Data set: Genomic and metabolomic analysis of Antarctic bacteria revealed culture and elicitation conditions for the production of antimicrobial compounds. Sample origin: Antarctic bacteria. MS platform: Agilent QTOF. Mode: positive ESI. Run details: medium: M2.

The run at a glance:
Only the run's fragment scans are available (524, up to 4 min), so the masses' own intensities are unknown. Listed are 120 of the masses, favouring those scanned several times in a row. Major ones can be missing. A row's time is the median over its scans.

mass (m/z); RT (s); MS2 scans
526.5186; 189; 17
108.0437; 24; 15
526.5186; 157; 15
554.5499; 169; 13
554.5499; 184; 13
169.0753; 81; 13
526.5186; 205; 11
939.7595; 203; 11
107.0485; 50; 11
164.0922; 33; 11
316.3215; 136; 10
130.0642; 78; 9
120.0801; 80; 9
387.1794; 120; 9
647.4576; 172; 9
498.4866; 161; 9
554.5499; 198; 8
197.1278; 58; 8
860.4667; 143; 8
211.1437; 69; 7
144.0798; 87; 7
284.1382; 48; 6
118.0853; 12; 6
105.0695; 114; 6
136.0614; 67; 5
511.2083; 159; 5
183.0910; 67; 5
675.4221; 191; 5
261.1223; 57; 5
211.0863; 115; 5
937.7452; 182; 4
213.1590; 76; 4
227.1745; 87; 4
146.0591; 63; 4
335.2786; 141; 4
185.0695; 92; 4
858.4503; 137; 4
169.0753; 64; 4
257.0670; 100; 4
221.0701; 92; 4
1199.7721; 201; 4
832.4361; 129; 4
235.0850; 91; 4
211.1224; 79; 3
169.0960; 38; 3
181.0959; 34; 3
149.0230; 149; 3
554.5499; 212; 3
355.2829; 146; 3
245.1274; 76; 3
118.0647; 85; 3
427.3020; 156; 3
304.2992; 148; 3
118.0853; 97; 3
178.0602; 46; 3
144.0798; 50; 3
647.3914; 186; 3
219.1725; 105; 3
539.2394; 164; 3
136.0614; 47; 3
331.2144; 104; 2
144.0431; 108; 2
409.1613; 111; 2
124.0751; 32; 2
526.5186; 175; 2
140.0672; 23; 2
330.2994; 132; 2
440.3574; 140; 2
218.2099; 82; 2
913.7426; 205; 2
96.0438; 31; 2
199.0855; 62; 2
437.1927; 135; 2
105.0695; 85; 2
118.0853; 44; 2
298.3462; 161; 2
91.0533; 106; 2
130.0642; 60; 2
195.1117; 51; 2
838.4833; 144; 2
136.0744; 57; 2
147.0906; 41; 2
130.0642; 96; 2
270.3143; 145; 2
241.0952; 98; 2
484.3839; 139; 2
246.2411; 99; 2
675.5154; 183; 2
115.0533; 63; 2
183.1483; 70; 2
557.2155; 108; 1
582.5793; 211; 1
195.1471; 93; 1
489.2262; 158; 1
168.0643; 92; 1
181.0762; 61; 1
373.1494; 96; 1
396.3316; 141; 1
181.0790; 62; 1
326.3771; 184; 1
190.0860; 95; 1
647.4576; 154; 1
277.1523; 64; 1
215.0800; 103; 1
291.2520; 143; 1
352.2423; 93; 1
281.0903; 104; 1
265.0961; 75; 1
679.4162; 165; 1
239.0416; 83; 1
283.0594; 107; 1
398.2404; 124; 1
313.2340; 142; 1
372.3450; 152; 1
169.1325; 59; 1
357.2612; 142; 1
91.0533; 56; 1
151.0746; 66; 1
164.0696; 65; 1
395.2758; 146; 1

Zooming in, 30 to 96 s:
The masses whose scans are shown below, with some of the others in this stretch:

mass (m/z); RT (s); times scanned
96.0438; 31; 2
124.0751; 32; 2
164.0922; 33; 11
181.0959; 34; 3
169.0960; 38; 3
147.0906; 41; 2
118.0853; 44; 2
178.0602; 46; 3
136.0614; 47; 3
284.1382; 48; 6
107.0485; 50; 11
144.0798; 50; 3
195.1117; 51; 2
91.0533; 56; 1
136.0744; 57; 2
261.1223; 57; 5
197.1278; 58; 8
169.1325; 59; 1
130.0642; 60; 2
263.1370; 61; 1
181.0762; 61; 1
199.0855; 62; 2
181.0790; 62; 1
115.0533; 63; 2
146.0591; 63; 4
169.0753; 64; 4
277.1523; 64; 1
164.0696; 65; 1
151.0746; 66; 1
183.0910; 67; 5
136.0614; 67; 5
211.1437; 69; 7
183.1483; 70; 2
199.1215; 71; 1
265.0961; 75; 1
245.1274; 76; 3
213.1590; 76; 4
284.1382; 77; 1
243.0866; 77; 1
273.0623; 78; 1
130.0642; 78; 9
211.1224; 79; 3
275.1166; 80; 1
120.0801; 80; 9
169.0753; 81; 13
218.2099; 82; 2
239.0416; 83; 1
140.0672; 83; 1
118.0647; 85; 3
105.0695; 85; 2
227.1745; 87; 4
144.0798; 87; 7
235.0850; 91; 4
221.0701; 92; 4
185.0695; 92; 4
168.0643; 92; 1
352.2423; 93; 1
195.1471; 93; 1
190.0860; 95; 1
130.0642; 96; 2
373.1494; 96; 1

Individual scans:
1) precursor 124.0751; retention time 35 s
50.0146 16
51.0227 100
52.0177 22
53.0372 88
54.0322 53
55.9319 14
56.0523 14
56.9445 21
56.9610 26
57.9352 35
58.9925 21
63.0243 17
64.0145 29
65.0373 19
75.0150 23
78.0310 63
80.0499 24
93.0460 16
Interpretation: Likely formula C7H9NO ([M+H]+, ion C7H10NO+).
Ranked candidates for C7H9NO [M+H]+:
  2-(Pyridin-2-yl)ethanol, OCCc1ccccn1 (0.29)
  3-(2H-pyrrol-2-yl)prop-1-en-2-ol, C=C(O)CC1C=CC=N1 (0.04)
  something else (0.67)
Fragment ions:
  80.0499 C5H6N+
  65.0373 C5H5+
  63.0243 C5H3+
  54.0322 C3H4N+
  53.0372 C4H5+
  52.0177 C3H2N+
  51.0227 C4H3+

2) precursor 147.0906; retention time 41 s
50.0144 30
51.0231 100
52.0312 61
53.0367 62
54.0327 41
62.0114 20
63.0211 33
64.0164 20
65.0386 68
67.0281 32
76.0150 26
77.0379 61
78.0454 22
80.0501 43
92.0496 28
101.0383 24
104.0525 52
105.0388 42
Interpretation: Likely formula C9H10N2 ([M+H]+, ion C9H11N2+).
Ranked candidates for C9H10N2 [M+H]+:
  Dimethylbenzimidazole, Cc1cc2nc[nH]c2cc1C (0.44)
  2-cyclohexylidenepropanedinitrile, N#CC(C#N)=C1CCCCC1 (0.05)
  something else (0.51)
Fragment ions:
  101.0383 C8H5+
  92.0496 C6H6N+
  80.0501 C5H6N+
  77.0379 C6H5+
  67.0281 C3H3N2+
  65.0386 C5H5+
  64.0164 C4H2N+
  63.0211 C5H3+
  54.0327 C3H4N+
  51.0231 C4H3+

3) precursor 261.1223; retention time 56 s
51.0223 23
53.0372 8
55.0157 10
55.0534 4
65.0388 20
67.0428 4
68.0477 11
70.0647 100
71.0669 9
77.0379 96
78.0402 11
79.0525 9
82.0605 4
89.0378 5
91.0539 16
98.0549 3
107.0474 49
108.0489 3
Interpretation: [M+H]+ of C14H16N2O3: cyclo(tyrosyl-prolyl), O=C1NC(Cc2ccc(O)cc2)C(=O)N2CCCC12, or an isomer much like it. Class: Carboxylic acids and derivatives.
Fragment ions:
  107.0474 C7H7O+
  91.0539 C7H7+
  89.0378 C7H5+
  79.0525 C6H7+
  77.0379 C6H5+
  70.0647 C4H8N+
  68.0477 C4H6N+
  65.0388 C5H5+
  55.0534 C4H7+
  53.0372 C4H5+
  51.0223 C4H3+

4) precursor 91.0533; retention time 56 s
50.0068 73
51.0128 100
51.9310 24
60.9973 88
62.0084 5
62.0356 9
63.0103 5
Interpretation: Ion formula probably C7H7+. A better scan would help confirm this. Much of the strong signal is not assigned to this ion.

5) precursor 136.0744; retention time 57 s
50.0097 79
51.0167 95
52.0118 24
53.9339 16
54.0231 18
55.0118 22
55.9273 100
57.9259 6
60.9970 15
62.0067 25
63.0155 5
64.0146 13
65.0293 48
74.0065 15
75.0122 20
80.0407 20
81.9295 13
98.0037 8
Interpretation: Ion formula probably C8H10NO+. A better scan would help confirm this. Much of the strong signal is not assigned to this ion.

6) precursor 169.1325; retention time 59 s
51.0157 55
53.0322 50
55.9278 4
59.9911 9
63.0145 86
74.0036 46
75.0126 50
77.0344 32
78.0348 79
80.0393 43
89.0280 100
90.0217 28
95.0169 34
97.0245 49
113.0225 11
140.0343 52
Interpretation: Ion formula probably C9H17N2O+. This ion alone may not settle the call. Much of the strong signal is not assigned to this ion.

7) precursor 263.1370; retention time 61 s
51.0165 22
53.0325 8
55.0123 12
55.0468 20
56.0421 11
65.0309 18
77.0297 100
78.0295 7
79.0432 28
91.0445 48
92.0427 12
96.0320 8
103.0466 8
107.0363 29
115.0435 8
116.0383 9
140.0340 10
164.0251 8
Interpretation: Ion formula C14H19N2O3+; adduct and structure open. A better scan would help confirm this. Much of the strong signal is not assigned to this ion.

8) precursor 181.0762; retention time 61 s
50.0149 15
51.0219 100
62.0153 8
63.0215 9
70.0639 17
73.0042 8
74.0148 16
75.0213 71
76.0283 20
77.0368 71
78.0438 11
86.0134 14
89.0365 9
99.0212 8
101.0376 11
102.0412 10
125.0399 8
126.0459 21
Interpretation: Ion formula C12H9N2+; adduct and structure open.
Fragment ions:
  101.0376 C8H5+
  77.0368 C6H5+
  63.0215 C5H3+
  51.0219 C4H3+

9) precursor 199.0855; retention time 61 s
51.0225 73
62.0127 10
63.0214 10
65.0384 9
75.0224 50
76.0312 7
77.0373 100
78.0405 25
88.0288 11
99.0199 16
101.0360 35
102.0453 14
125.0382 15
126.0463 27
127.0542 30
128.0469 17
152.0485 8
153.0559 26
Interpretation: Likely formula C12H10N2O ([M+H]+, ion C12H11N2O+).
Fragment ions:
  152.0485 C11H6N+
  127.0542 C10H7+
  77.0373 C6H5+
  65.0384 C5H5+
  63.0214 C5H3+
  51.0225 C4H3+

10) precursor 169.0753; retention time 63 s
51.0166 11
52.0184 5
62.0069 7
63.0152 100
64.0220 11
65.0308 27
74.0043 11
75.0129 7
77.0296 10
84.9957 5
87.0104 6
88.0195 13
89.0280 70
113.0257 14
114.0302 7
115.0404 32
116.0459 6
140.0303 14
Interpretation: Ion formula C11H9N2+; adduct and structure open. A better scan would help confirm this. Much of the strong signal is not assigned to this ion.

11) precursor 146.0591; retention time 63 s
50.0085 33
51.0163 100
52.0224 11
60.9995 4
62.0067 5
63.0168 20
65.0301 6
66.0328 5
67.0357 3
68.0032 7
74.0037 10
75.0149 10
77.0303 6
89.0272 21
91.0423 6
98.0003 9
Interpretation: Ion formula C9H8NO+; adduct and structure open. Much of the strong signal is not assigned to this ion.

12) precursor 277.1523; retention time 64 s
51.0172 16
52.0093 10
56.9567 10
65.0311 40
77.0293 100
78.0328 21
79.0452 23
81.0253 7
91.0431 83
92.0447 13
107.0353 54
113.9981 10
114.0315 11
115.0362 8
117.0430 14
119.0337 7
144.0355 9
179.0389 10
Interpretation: Ion formula C15H21N2O3+; adduct and structure open. A better scan would help confirm this. Much of the strong signal is not assigned to this ion.

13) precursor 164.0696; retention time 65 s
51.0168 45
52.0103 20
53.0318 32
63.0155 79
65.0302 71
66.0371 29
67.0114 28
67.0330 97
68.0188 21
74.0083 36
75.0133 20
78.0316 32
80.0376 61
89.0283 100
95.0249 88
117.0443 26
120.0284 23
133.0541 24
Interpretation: Ion formula probably C9H10NO2+. A better scan would help confirm this. Much of the strong signal is not assigned to this ion.

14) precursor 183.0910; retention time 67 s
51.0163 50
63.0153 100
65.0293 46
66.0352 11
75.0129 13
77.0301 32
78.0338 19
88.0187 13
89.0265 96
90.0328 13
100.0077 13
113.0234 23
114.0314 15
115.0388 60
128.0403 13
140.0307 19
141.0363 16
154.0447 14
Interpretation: Ion formula probably C12H11N2+. A better scan would help confirm this. Much of the strong signal is not assigned to this ion.

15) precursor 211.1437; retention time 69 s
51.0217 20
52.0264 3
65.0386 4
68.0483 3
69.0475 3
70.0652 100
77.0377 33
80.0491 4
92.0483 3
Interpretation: Tentatively Cyclo(proline-leucine), CC(C)CC1NC(=O)C2CCCN2C1=O or a related isomer (C11H18N2O2, [M+H]+). Class: Carboxylic acids and derivatives.
Fragment ions:
  77.0377 C6H5+
  70.0652 C4H8N+
  51.0217 C4H3+

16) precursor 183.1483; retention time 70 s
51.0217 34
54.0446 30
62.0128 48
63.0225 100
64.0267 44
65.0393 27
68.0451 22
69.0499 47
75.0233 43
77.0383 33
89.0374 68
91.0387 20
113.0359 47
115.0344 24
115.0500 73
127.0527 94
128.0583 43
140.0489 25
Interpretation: Ion formula probably C10H19N2O+. A better scan would help confirm this. Much of the strong signal is not assigned to this ion.

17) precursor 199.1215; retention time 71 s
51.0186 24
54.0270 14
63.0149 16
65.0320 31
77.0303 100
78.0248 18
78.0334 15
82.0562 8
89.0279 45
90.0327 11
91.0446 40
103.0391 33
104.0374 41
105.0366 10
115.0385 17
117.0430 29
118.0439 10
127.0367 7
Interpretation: Ion formula C13H15N2+; adduct and structure open. A better scan would help confirm this. Much of the strong signal is not assigned to this ion.

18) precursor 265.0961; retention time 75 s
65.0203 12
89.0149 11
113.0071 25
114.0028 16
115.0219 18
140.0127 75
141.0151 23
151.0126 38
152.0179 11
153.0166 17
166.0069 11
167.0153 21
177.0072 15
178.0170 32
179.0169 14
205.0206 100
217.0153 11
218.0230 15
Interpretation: Ion formula probably C16H13N2O2+. A better scan would help confirm this. Much of the strong signal is not assigned to this ion.

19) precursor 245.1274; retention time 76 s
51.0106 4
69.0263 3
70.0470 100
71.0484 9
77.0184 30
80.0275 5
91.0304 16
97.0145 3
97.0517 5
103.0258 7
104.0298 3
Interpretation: Ion formula probably C14H17N2O2+. A better scan would help confirm this. Much of the strong signal is not assigned to this ion.

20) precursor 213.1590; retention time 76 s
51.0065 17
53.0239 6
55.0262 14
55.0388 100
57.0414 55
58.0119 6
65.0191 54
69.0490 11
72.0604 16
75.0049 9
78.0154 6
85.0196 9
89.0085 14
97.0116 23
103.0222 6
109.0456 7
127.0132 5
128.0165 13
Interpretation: Ion formula probably C11H21N2O2+. A better scan would help confirm this. Much of the strong signal is not assigned to this ion.

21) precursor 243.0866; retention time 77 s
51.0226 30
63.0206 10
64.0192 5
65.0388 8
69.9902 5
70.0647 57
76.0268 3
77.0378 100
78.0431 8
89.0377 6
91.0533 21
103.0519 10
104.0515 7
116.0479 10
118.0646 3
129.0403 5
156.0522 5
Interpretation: C12H10N4O2, [M+H]+: lumichrome or an isomer (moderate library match). Cc1cc2nc3[nH]c(=O)[nH]c(=O)c3nc2cc1C. Belongs to Organoheterocyclic compounds / Pteridines and derivatives.
Fragment ions:
  118.0646 C8H8N+
  116.0479 C8H6N+
  91.0533 C7H7+
  89.0377 C7H5+
  77.0378 C6H5+
  65.0388 C5H5+
  51.0226 C4H3+

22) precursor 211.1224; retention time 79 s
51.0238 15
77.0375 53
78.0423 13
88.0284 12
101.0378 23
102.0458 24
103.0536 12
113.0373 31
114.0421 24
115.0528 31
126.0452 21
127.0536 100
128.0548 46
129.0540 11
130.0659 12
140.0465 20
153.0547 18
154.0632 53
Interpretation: Likely formula C14H14N2 ([M+H]+, ion C14H15N2+).
Ranked candidates for C14H14N2 [M+H]+:
  1-propyl-9H-pyrido[3,4-b]indole, CCCc1nccc2c1[nH]c1ccccc12 (0.41)
  something else (0.59)
Fragment ions:
  154.0632 C11H8N+
  130.0659 C9H8N+
  127.0536 C10H7+
  115.0528 C9H7+
  113.0373 C9H5+
  103.0536 C8H7+
  101.0378 C8H5+
  77.0375 C6H5+
  51.0238 C4H3+

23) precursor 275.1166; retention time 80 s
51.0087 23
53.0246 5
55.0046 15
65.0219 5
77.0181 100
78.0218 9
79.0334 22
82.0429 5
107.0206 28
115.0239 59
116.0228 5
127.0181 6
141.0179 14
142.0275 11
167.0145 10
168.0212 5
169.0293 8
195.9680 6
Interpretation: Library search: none. Tentative formulas, best first: C10H19N4O3S+, score 0.10.

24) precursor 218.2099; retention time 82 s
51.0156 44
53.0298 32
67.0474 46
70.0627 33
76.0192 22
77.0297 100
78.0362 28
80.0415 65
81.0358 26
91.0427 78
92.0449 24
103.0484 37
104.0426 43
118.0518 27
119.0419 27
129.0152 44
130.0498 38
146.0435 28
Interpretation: Ion formula probably C12H28NO2+. A better scan would help confirm this. Much of the strong signal is not assigned to this ion.

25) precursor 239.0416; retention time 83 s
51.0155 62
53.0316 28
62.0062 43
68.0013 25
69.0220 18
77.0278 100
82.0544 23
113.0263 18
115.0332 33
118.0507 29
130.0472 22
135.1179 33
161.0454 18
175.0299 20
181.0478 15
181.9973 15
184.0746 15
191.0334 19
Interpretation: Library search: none. Formula: undetermined.

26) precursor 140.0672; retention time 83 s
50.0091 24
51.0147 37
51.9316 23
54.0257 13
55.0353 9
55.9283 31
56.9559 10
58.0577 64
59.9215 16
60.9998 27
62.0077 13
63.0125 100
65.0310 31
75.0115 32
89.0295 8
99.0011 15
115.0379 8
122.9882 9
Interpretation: Ion formula C5H11NNaO2+; adduct and structure open. This ion alone may not settle the call. Much of the strong signal is not assigned to this ion.

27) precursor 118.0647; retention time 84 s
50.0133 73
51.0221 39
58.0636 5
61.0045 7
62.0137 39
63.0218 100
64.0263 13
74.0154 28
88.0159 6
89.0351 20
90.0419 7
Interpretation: Ion formula C8H8N+; adduct and structure open. Class: Indoles and derivatives.
Fragment ions:
  63.0218 C5H3+
  51.0221 C4H3+

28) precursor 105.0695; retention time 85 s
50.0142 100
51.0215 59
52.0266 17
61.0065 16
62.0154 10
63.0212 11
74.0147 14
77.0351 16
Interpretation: Ion formula C8H9+; adduct and structure open.
Fragment ions:
  63.0212 C5H3+
  51.0215 C4H3+

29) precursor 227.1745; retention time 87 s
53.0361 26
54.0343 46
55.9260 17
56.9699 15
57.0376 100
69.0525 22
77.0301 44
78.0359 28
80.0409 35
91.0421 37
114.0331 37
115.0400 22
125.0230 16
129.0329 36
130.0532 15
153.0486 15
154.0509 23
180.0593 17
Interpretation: Ion formula probably C12H23N2O2+. A better scan would help confirm this. Much of the strong signal is not assigned to this ion.

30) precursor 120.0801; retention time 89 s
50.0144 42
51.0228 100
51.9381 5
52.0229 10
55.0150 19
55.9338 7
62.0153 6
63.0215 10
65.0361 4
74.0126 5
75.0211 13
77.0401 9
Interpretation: Ion formula C8H10N+; adduct and structure open.
Fragment ions:
  63.0215 C5H3+
  51.0228 C4H3+

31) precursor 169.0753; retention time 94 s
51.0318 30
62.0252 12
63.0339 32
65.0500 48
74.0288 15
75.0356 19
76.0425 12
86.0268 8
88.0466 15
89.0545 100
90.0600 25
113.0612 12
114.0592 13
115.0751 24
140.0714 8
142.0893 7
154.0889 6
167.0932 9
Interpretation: Ion formula C11H9N2+; adduct and structure open. A better scan would help confirm this. Much of the strong signal is not assigned to this ion.

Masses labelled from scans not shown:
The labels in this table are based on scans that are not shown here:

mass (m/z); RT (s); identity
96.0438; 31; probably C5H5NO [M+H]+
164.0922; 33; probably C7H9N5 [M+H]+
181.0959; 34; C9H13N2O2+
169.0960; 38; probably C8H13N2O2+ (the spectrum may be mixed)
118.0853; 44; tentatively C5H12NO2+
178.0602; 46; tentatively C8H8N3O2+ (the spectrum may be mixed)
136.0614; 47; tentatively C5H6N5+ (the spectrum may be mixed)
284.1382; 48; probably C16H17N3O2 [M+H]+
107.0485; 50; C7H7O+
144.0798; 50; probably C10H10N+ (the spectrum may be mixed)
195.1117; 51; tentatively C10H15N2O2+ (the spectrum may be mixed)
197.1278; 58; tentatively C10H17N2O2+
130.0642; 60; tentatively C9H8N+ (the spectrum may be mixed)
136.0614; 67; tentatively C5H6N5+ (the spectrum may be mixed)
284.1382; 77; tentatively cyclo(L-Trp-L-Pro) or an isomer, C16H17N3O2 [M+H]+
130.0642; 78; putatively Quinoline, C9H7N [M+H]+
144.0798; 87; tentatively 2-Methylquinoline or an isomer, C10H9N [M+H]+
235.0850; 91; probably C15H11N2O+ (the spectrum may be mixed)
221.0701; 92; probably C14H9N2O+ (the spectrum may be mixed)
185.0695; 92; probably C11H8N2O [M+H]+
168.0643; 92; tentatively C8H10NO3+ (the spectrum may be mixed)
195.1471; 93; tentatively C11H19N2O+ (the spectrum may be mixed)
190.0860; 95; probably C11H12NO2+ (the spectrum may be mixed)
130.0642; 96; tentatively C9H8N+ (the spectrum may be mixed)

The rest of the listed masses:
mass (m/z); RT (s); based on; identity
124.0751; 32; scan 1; probably C7H9NO [M+H]+
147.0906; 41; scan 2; probably C9H10N2 [M+H]+
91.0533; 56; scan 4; tentatively C7H7+ (the spectrum may be mixed)
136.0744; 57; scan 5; tentatively C8H10NO+ (the spectrum may be mixed)
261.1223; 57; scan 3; cyclo(tyrosyl-prolyl) or an isomer, C14H16N2O3 [M+H]+
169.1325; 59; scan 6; tentatively C9H17N2O+ (the spectrum may be mixed)
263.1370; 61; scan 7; probably C14H19N2O3+ (the spectrum may be mixed)
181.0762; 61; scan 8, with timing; probably [M+H-H2O]+ of the molecule that gives 199.0855 (C12H10N2O)
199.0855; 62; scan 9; probably C12H10N2O [M+H]+
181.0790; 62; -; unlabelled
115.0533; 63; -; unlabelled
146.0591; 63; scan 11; probably C9H8NO+ (the spectrum may be mixed)
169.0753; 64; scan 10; probably C11H9N2+ (the spectrum may be mixed)
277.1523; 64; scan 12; probably C15H21N2O3+ (the spectrum may be mixed)
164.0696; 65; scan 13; tentatively C9H10NO2+ (the spectrum may be mixed)
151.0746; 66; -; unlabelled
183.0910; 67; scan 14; tentatively C12H11N2+ (the spectrum may be mixed)
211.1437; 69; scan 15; tentatively Cyclo(proline-leucine) or an isomer, C11H18N2O2 [M+H]+
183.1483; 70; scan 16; tentatively C10H19N2O+ (the spectrum may be mixed)
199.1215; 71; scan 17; probably C13H15N2+ (the spectrum may be mixed)
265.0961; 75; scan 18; tentatively C16H13N2O2+ (the spectrum may be mixed)
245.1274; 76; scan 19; tentatively C14H17N2O2+ (the spectrum may be mixed)
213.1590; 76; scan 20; tentatively C11H21N2O2+ (the spectrum may be mixed)
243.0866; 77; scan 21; tentatively lumichrome or an isomer, C12H10N4O2 [M+H]+
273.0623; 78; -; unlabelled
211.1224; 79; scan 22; probably C14H14N2 [M+H]+
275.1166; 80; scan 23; unlabelled
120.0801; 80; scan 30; C8H10N+
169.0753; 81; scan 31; probably C11H9N2+ (the spectrum may be mixed)
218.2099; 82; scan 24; tentatively C12H28NO2+ (the spectrum may be mixed)
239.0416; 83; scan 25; unlabelled
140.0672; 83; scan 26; probably C5H11NNaO2+ (the spectrum may be mixed)
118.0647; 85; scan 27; C8H8N+
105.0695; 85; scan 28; C8H9+
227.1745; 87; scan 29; tentatively C12H23N2O2+ (the spectrum may be mixed)
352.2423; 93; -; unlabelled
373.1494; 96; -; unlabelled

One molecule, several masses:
- At 62 s, 2 masses probably come from one molecule, C12H10N2O: 199.0855 [M+H]+ and 181.0762 [M+H-H2O]+.